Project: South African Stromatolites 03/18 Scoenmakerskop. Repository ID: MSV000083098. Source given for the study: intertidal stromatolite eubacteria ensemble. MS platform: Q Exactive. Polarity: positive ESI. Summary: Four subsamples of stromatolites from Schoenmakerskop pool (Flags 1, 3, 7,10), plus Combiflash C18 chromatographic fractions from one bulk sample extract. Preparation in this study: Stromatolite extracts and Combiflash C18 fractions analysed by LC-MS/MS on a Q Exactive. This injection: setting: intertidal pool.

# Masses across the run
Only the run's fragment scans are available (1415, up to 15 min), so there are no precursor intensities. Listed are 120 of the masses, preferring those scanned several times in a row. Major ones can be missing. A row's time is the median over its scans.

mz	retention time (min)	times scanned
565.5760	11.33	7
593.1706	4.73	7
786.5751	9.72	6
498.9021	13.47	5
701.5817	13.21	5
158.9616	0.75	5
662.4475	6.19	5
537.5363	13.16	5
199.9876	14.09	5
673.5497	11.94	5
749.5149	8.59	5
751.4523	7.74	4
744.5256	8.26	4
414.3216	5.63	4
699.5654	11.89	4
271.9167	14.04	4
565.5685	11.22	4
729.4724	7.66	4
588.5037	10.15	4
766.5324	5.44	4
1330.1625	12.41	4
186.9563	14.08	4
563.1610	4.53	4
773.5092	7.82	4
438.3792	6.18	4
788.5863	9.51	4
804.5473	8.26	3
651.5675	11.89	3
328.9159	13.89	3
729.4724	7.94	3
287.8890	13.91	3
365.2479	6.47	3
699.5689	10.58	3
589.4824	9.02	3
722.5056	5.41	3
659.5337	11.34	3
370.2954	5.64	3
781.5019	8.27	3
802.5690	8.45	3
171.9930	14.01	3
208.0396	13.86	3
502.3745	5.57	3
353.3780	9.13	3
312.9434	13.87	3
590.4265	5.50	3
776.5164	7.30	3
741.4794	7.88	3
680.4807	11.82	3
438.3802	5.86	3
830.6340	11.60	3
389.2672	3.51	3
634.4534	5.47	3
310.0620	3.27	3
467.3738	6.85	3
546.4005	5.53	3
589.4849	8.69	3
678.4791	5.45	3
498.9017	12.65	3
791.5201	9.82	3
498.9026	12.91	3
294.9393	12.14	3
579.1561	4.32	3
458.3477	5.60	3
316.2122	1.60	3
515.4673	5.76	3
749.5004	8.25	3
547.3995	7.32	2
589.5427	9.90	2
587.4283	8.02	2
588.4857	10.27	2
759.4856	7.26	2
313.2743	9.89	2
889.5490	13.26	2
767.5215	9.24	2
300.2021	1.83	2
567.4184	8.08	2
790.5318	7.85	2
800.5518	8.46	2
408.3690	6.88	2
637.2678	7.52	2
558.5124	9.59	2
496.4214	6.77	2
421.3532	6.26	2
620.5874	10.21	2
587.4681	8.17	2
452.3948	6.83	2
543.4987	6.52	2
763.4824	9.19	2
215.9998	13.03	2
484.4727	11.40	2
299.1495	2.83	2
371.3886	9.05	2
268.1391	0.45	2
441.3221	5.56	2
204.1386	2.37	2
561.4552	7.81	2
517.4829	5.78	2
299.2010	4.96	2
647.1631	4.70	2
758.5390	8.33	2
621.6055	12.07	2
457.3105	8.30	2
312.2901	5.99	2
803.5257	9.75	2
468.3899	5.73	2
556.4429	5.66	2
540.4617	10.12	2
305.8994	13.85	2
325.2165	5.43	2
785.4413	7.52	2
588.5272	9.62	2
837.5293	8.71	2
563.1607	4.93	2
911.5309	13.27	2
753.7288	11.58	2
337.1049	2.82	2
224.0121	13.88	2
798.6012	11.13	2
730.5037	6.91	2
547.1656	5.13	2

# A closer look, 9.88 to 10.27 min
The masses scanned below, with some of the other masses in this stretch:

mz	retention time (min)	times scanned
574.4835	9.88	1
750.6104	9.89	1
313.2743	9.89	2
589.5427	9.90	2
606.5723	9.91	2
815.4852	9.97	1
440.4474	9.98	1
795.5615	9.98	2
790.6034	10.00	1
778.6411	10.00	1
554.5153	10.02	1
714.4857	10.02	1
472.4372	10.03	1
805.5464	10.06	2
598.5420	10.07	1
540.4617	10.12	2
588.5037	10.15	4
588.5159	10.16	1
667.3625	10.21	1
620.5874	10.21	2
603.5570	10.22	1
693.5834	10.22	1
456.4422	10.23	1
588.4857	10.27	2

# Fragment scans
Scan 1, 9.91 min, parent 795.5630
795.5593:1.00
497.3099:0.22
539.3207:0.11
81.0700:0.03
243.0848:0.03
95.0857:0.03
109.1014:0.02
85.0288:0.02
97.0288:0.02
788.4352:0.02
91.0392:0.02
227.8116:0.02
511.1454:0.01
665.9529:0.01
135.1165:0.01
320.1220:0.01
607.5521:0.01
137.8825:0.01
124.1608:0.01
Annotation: C43H80NaO11+; most likely C43H80O11 as [M+Na]+. No structure assigned.
Assigned peaks: 795.5593 = C43H80NaO11+ (precursor) | 539.3207 = C27H48NaO9+ | 243.0848 = C9H16NaO6+ | 135.1165 = C10H15+ | 109.1014 = C8H13+ | 97.0288 = C5H5O2+ | 95.0857 = C7H11+ | 91.0392 = C3H7O3+ | 85.0288 = C4H5O2+ | 81.0700 = C6H9+

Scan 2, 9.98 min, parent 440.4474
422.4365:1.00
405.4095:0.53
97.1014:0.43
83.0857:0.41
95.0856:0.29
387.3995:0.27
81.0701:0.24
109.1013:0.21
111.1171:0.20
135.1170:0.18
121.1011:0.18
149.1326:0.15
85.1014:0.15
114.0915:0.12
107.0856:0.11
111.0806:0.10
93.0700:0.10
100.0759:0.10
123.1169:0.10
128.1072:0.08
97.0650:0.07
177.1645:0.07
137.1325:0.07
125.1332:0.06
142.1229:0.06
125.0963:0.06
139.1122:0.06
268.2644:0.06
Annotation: C28H58NO2+; most likely C28H57NO2 as [M+H]+. No structure assigned. Likely class: Fatty Acyls.
Assigned peaks: 422.4365 = C28H56NO+ loss of H2O | 405.4095 = C28H53O+ loss of H2O + NH3 | 387.3995 = C28H51+ loss of 2 H2O + NH3 | 268.2644 = C17H34NO+ | 177.1645 = C13H21+ | 149.1326 = C11H17+ | 142.1229 = C8H16NO+ | 139.1122 = C9H15O+ | 137.1325 = C10H17+ | 135.1170 = C10H15+ | 128.1072 = C7H14NO+ | 125.1332 = C9H17+ | 125.0963 = C8H13O+ | 123.1169 = C9H15+ | 121.1011 = C9H13+ | 114.0915 = C6H12NO+ | 111.1171 = C8H15+ | 111.0806 = C7H11O+ | 109.1013 = C8H13+ | 107.0856 = C8H11+ | 100.0759 = C5H10NO+ | 97.1014 = C7H13+ | 97.0650 = C6H9O+ | 95.0856 = C7H11+ | 93.0700 = C7H9+ | 85.1014 = C6H13+ | 83.0857 = C6H11+ | 81.0701 = C6H9+

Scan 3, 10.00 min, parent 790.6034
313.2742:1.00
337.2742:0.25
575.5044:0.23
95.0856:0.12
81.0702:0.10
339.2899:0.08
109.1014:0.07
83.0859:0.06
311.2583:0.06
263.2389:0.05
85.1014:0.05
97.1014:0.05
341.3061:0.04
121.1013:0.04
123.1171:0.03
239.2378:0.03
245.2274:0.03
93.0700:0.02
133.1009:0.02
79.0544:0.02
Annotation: Elutes with scan 1, and the two masses fit one molecule, C43H80O11, as [M+Na]+ there and [M+NH4]+ here. Without that clue: Low-mass fragments fit 109.1014 C8H13+, 95.0856 C7H11+, 83.0859 C6H11+, 81.0702 C6H9+. No formula scored well. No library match.

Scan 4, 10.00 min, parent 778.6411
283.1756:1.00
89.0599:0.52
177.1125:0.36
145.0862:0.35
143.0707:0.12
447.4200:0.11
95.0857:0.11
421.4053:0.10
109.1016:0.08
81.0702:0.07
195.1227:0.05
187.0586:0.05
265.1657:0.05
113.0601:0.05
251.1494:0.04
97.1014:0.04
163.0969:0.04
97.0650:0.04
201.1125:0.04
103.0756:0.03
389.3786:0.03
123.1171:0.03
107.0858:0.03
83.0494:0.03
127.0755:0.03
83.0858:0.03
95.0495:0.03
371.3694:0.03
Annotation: Low-mass fragments fit 145.0862 C7H13O3+, 143.0707 C7H11O3+, 109.1016 C8H13+, 95.0857 C7H11+, 89.0599 C4H9O2+, 81.0702 C6H9+. No formula scored well. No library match.

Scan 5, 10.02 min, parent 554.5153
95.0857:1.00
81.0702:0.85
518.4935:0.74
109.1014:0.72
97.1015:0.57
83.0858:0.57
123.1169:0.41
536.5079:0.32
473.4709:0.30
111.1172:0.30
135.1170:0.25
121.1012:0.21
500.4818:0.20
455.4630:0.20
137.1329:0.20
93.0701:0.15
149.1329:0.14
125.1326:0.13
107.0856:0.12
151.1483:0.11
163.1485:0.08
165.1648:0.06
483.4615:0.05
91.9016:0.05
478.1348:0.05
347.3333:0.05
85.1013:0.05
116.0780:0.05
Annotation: The ion is C34H68NO4+.
Assigned peaks: 518.4935 = C34H64NO2+ loss of 2 H2O | 500.4818 = C34H62NO+ loss of 3 H2O | 473.4709 = C33H61O+ | 455.4630 = C33H59+ | 165.1648 = C12H21+ | 163.1485 = C12H19+ | 151.1483 = C11H19+ | 149.1329 = C11H17+ | 137.1329 = C10H17+ | 135.1170 = C10H15+ | 125.1326 = C9H17+ | 123.1169 = C9H15+ | 121.1012 = C9H13+ | 111.1172 = C8H15+ | 109.1014 = C8H13+ | 107.0856 = C8H11+ | 97.1015 = C7H13+ | 95.0857 = C7H11+ | 93.0701 = C7H9+ | 85.1013 = C6H13+ | 83.0858 = C6H11+ | 81.0702 = C6H9+

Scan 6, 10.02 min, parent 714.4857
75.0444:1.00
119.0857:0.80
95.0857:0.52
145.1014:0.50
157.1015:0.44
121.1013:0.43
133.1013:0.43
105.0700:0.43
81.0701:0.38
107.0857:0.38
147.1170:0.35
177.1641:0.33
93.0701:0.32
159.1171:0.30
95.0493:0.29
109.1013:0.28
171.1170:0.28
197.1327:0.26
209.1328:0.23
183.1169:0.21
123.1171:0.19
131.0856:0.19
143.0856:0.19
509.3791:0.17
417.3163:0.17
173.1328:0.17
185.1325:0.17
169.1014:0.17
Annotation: Low-mass fragments fit 173.1328 C13H17+, 171.1170 C13H15+, 169.1014 C13H13+, 159.1171 C12H15+, 157.1015 C12H13+, 147.1170 C11H15+, 145.1014 C11H13+, 143.0856 C11H11+, 133.1013 C10H13+, 131.0856 C10H11+, 123.1171 C9H15+, 121.1013 C9H13+, 119.0857 C9H11+, 109.1013 C8H13+, 107.0857 C8H11+, 105.0700 C8H9+, 95.0857 C7H11+, 95.0493 C6H7O+, 93.0701 C7H9+, 81.0701 C6H9+, 75.0444 C3H7O2+. Candidate ion formulas, none certain: C42H69NO6P+ 0.34. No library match.

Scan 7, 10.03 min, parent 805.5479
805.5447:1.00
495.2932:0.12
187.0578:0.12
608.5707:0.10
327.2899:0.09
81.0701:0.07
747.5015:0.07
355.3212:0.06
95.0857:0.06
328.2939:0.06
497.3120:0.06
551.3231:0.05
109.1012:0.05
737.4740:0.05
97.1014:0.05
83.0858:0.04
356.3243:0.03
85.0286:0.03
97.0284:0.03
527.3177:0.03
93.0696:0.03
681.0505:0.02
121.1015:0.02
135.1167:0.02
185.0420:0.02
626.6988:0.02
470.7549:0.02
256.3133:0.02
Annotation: Low-mass fragments fit 135.1167 C10H15+, 121.1015 C9H13+, 109.1012 C8H13+, 97.1014 C7H13+, 97.0284 C5H5O2+, 95.0857 C7H11+, 93.0696 C7H9+, 85.0286 C4H5O2+, 83.0858 C6H11+, 81.0701 C6H9+. No formula scored well. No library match.

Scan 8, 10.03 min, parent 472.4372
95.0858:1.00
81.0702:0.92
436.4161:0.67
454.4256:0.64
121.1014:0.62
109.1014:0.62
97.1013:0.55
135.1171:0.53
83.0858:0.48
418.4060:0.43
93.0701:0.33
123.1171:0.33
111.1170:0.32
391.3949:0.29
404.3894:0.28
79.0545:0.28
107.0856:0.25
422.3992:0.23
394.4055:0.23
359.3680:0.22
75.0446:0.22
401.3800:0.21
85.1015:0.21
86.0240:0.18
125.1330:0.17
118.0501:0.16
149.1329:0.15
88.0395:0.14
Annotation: C28H58NO4+; most likely C28H57NO4 as [M+H]+. No structure assigned.
Assigned peaks: 454.4256 = C28H56NO3+ loss of H2O | 436.4161 = C28H54NO2+ loss of 2 H2O | 422.3992 = C27H52NO2+ | 418.4060 = C28H52NO+ loss of 3 H2O | 404.3894 = C27H50NO+ | 394.4055 = C26H52NO+ loss of C2H6O3 | 391.3949 = C27H51O+ | 359.3680 = C26H47+ | 149.1329 = C11H17+ | 135.1171 = C10H15+ | 125.1330 = C9H17+ | 123.1171 = C9H15+ | 121.1014 = C9H13+ | 118.0501 = C4H8NO3+ | 111.1170 = C8H15+ | 109.1014 = C8H13+ | 107.0856 = C8H11+ | 97.1013 = C7H13+ | 95.0858 = C7H11+ | 93.0701 = C7H9+ | 88.0395 = C3H6NO2+ | 86.0240 = C3H4NO2+ | 85.1015 = C6H13+ | 83.0858 = C6H11+ | 81.0702 = C6H9+ | 79.0545 = C6H7+ | 75.0446 = C3H7O2+

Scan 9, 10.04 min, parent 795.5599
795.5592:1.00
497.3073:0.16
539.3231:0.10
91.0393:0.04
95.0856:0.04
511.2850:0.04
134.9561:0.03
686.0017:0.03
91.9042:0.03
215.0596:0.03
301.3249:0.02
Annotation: The ion is C43H80NaO11+. This scan alone may not settle the call.

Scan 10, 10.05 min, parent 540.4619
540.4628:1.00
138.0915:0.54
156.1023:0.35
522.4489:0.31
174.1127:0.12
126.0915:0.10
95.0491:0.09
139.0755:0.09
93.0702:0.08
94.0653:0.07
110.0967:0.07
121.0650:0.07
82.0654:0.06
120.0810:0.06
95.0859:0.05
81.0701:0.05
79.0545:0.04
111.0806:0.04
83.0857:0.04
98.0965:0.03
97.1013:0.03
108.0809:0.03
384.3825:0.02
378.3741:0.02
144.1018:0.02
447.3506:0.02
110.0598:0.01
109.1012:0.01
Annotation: Likely the lipid Cer 32:2;O4 (C32H61NO5, [M+H]+).
Assigned peaks: 540.4628 = C32H62NO5+ (precursor) | 174.1127 = C8H16NO3+ | 156.1023 = C8H14NO2+ | 139.0755 = C8H11O2+ | 138.0915 = C8H12NO+ | 126.0915 = C7H12NO+ | 121.0650 = C8H9O+ | 120.0810 = C8H10N+ | 111.0806 = C7H11O+ | 110.0967 = C7H12N+ | 108.0809 = C7H10N+ | 98.0965 = C6H12N+ | 97.1013 = C7H13+ | 95.0859 = C7H11+ | 95.0491 = C6H7O+ | 94.0653 = C6H8N+ | 93.0702 = C7H9+ | 83.0857 = C6H11+ | 82.0654 = C5H8N+ | 81.0701 = C6H9+ | 79.0545 = C6H7+

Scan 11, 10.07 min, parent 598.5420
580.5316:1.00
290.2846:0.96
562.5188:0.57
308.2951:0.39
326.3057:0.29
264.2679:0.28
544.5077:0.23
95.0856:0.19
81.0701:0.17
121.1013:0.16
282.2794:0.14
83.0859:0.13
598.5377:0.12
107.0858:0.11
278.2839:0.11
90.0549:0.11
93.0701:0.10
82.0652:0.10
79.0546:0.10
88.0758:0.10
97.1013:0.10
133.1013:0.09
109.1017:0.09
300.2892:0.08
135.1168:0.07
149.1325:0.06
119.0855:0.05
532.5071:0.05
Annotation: Likely the lipid Cer 36:1;O4 (C36H71NO5, [M+H]+).
Assigned peaks: 598.5377 = C36H72NO5+ (precursor) | 580.5316 = C36H70NO4+ loss of H2O | 562.5188 = C36H68NO3+ loss of 2 H2O | 544.5077 = C36H66NO2+ loss of 3 H2O | 326.3057 = C20H40NO2+ | 308.2951 = C20H38NO+ | 300.2892 = C18H38NO2+ | 290.2846 = C20H36N+ | 282.2794 = C18H36NO+ | 278.2839 = C19H36N+ | 149.1325 = C11H17+ | 135.1168 = C10H15+ | 133.1013 = C10H13+ | 121.1013 = C9H13+ | 119.0855 = C9H11+ | 109.1017 = C8H13+ | 107.0858 = C8H11+ | 97.1013 = C7H13+ | 95.0856 = C7H11+ | 93.0701 = C7H9+ | 90.0549 = C3H8NO2+ | 88.0758 = C4H10NO+ | 83.0859 = C6H11+ | 82.0652 = C5H8N+ | 81.0701 = C6H9+ | 79.0546 = C6H7+

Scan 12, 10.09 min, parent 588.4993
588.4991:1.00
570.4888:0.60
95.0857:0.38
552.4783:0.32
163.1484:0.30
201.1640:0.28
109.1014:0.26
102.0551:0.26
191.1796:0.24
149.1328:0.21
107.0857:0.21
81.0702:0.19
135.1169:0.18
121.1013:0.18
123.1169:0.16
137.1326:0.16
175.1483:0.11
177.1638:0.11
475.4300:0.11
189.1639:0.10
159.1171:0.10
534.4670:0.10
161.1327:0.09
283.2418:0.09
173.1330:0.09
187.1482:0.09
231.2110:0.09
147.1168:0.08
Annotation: C37H66NO4+; most likely C37H65NO4 as [M+H]+. No structure assigned.
Ranked candidates for C37H65NO4 [M+H]+: CC(=O)NCC(O)C(O)C(O)CCC(C)C1CCC2(C)C1CCC1(C)C2CCC2C3(C)CCCC(C)(C)C3CCC21C (in silico) 15% | CC(=O)OC(CN)C(O)C(O)CCC(C)C1CCC2(C)C1CCC1(C)C2CCC2C3(C)CCCC(C)(C)C3CCC21C 7% | something else 78%
Assigned peaks: 588.4991 = C37H66NO4+ (precursor) | 570.4888 = C37H64NO3+ loss of H2O | 552.4783 = C37H62NO2+ loss of 2 H2O | 534.4670 = C37H60NO+ loss of 3 H2O | 475.4300 = C35H55+ | 283.2418 = C21H31+ | 231.2110 = C17H27+ | 201.1640 = C15H21+ | 191.1796 = C14H23+ | 189.1639 = C14H21+ | 187.1482 = C14H19+ | 177.1638 = C13H21+ | 175.1483 = C13H19+ | 173.1330 = C13H17+ | 163.1484 = C12H19+ | 161.1327 = C12H17+ | 159.1171 = C12H15+ | 149.1328 = C11H17+ | 147.1168 = C11H15+ | 137.1326 = C10H17+ | 135.1169 = C10H15+ | 123.1169 = C9H15+ | 121.1013 = C9H13+ | 109.1014 = C8H13+ | 107.0857 = C8H11+ | 102.0551 = C4H8NO2+ | 95.0857 = C7H11+ | 81.0702 = C6H9+

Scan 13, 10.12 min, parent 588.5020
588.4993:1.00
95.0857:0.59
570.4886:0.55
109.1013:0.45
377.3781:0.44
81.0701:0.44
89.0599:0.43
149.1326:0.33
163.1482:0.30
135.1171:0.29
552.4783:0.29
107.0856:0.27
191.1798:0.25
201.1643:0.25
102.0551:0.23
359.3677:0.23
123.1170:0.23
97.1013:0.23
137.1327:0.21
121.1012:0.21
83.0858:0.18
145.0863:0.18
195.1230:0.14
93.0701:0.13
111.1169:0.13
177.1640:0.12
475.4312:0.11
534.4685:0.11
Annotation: C37H66NO4+; most likely C37H65NO4 as [M+H]+. No structure assigned. Likely class: Prenol lipids.
Ranked candidates for C37H65NO4 [M+H]+: CC(=O)NCC(O)C(O)C(O)CCC(C)C1CCC2(C)C1CCC1(C)C2CCC2C3(C)CCCC(C)(C)C3CCC21C (in silico) 15% | CC(=O)OC(CN)C(O)C(O)CCC(C)C1CCC2(C)C1CCC1(C)C2CCC2C3(C)CCCC(C)(C)C3CCC21C 7% | something else 78%
Assigned peaks: 588.4993 = C37H66NO4+ (precursor) | 570.4886 = C37H64NO3+ loss of H2O | 552.4783 = C37H62NO2+ loss of 2 H2O | 534.4685 = C37H60NO+ loss of 3 H2O | 475.4312 = C35H55+ | 377.3781 = C26H49O+ | 359.3677 = C26H47+ | 201.1643 = C15H21+ | 191.1798 = C14H23+ | 177.1640 = C13H21+ | 163.1482 = C12H19+ | 149.1326 = C11H17+ | 145.0863 = C7H13O3+ | 137.1327 = C10H17+ | 135.1171 = C10H15+ | 123.1170 = C9H15+ | 121.1012 = C9H13+ | 111.1169 = C8H15+ | 109.1013 = C8H13+ | 107.0856 = C8H11+ | 102.0551 = C4H8NO2+ | 97.1013 = C7H13+ | 95.0857 = C7H11+ | 93.0701 = C7H9+ | 83.0858 = C6H11+ | 81.0701 = C6H9+

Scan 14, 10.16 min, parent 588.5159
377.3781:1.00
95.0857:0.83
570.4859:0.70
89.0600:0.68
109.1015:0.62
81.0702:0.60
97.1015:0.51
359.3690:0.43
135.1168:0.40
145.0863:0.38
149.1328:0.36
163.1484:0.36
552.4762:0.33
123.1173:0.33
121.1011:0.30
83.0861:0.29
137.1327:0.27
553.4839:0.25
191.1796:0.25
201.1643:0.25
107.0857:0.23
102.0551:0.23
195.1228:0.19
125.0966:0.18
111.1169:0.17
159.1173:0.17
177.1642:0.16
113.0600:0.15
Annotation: Low-mass fragments fit 163.1484 C12H19+, 159.1173 C12H15+, 149.1328 C11H17+, 145.0863 C7H13O3+, 137.1327 C10H17+, 135.1168 C10H15+, 125.0966 C8H13O+, 123.1173 C9H15+, 121.1011 C9H13+, 113.0600 C6H9O2+, 111.1169 C8H15+, 109.1015 C8H13+, 107.0857 C8H11+, 102.0551 C4H8NO2+, 97.1015 C7H13+, 95.0857 C7H11+, 89.0600 C4H9O2+, 83.0861 C6H11+, 81.0702 C6H9+. No formula scored well. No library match.

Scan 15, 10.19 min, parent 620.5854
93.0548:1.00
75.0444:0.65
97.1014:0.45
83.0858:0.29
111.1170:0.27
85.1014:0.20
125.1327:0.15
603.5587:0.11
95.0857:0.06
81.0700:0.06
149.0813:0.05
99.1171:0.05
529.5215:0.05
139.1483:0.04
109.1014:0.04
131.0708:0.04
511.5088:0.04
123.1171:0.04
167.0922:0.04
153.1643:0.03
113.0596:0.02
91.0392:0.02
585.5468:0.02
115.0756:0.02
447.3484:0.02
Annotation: Neutral losses: NH3 to 603.5587. Low-mass fragments fit 149.0813 C6H13O4+, 125.1327 C9H17+, 111.1170 C8H15+, 97.1014 C7H13+, 95.0857 C7H11+, 93.0548 C3H9O3+, 85.1014 C6H13+, 83.0858 C6H11+, 81.0700 C6H9+, 75.0444 C3H7O2+. No formula scored well. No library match.

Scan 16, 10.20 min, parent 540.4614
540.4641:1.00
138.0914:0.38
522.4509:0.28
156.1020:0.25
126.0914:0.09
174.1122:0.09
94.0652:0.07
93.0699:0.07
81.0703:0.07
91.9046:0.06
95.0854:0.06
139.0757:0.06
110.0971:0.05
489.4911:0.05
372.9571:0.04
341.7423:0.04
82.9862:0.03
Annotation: Likely the lipid Cer 32:2;O4 (C32H61NO5, [M+H]+).
Assigned peaks: 540.4641 = C32H62NO5+ (precursor) | 522.4509 = C32H60NO4+ loss of H2O | 174.1122 = C8H16NO3+ | 156.1020 = C8H14NO2+ | 139.0757 = C8H11O2+ | 138.0914 = C8H12NO+ | 126.0914 = C7H12NO+ | 110.0971 = C7H12N+ | 95.0854 = C7H11+ | 94.0652 = C6H8N+ | 93.0699 = C7H9+ | 81.0703 = C6H9+

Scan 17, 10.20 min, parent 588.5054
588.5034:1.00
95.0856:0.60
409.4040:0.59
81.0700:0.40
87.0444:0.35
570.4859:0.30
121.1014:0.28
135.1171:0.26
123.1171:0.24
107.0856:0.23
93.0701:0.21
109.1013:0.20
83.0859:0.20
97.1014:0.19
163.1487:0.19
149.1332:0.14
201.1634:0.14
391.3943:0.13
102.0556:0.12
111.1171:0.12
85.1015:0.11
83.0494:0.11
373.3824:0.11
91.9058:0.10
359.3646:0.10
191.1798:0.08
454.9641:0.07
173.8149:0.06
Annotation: Low-mass fragments fit 163.1487 C12H19+, 149.1332 C11H17+, 135.1171 C10H15+, 123.1171 C9H15+, 121.1014 C9H13+, 111.1171 C8H15+, 109.1013 C8H13+, 107.0856 C8H11+, 102.0556 C4H8NO2+, 97.1014 C7H13+, 95.0856 C7H11+, 93.0701 C7H9+, 87.0444 C4H7O2+, 85.1015 C6H13+, 83.0859 C6H11+, 83.0494 C5H7O+, 81.0700 C6H9+. No formula scored well. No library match.

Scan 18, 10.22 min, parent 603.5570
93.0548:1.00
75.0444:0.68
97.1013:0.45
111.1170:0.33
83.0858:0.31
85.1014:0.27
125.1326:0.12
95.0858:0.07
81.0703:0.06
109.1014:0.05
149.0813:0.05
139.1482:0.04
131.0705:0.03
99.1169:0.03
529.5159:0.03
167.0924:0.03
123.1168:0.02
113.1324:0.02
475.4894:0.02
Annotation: Candidate ion formulas, none certain: C36H75O6+ 0.78. Top candidate: [M+H]+ of C36H74O6. If C36H75O6+: fragment formulas: 149.0813 C6H13O4+, 125.1326 C9H17+, 111.1170 C8H15+, 109.1014 C8H13+, 97.1013 C7H13+, 95.0858 C7H11+, 93.0548 C3H9O3+, 85.1014 C6H13+, 83.0858 C6H11+, 81.0703 C6H9+, 75.0444 C3H7O2+. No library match.

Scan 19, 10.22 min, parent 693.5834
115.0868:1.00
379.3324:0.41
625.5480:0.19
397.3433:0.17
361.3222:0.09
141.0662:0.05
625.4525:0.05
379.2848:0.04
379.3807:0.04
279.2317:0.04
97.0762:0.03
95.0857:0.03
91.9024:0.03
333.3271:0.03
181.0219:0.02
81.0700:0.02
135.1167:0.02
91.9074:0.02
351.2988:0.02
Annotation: Low-mass fragments fit 141.0662 C6H9N2O2+, 115.0868 C5H11N2O+. No formula scored well. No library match.

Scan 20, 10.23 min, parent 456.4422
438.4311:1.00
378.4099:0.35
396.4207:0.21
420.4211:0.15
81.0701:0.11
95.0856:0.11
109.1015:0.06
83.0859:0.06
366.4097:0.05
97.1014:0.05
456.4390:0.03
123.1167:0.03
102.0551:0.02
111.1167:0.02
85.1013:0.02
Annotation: Likely the lipid Cer 28:0;O2 (C28H57NO3, [M+H]+).
Assigned peaks: 456.4390 = C28H58NO3+ (precursor) | 438.4311 = C28H56NO2+ loss of H2O | 420.4211 = C28H54NO+ loss of 2 H2O | 396.4207 = C26H54NO+ loss of C2H4O2 | 378.4099 = C26H52N+ loss of C2H6O3 | 366.4097 = C25H52N+ loss of C3H6O3 | 109.1015 = C8H13+ | 97.1014 = C7H13+ | 95.0856 = C7H11+ | 83.0859 = C6H11+ | 81.0701 = C6H9+

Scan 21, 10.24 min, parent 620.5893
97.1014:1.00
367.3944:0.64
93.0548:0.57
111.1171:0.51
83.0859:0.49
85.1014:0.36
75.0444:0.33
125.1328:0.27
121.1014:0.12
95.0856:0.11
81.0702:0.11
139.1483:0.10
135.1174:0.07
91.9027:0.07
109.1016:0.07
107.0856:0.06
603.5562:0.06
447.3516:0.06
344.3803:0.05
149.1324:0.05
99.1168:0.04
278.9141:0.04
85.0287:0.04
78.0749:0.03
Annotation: Low-mass fragments fit 139.1483 C10H19+, 135.1174 C10H15+, 125.1328 C9H17+, 121.1014 C9H13+, 111.1171 C8H15+, 109.1016 C8H13+, 107.0856 C8H11+, 97.1014 C7H13+, 95.0856 C7H11+, 93.0548 C3H9O3+, 85.1014 C6H13+, 83.0859 C6H11+, 81.0702 C6H9+, 75.0444 C3H7O2+. No formula scored well. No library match.

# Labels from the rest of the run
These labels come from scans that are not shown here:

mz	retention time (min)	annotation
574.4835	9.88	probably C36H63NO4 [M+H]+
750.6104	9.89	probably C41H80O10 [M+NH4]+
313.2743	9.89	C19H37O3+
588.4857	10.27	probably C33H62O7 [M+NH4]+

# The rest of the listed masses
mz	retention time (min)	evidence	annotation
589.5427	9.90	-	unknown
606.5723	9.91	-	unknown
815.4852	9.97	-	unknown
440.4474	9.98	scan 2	probably C28H57NO2 [M+H]+
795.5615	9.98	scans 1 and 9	probably C43H80O11 [M+Na]+
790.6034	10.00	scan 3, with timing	probably [M+NH4]+ of the molecule that gives 795.5615 (C43H80O11)
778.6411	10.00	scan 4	unknown
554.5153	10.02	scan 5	C34H68NO4+
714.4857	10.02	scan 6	unknown
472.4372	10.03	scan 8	probably C28H57NO4 [M+H]+
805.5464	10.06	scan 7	unknown
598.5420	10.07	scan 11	likely Cer 36:1;O4, C36H71NO5 [M+H]+
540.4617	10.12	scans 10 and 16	likely Cer 32:2;O4, C32H61NO5 [M+H]+
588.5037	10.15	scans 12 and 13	probably C37H65NO4 [M+H]+
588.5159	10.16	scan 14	unknown
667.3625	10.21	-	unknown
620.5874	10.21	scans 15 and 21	unknown
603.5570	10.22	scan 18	unknown
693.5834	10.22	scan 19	unknown
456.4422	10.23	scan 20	likely Cer 28:0;O2, C28H57NO3 [M+H]+

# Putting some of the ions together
- At 9.98 min, 2 masses probably come from one molecule, C43H80O11: 795.5615 [M+Na]+ and 790.6034 [M+NH4]+.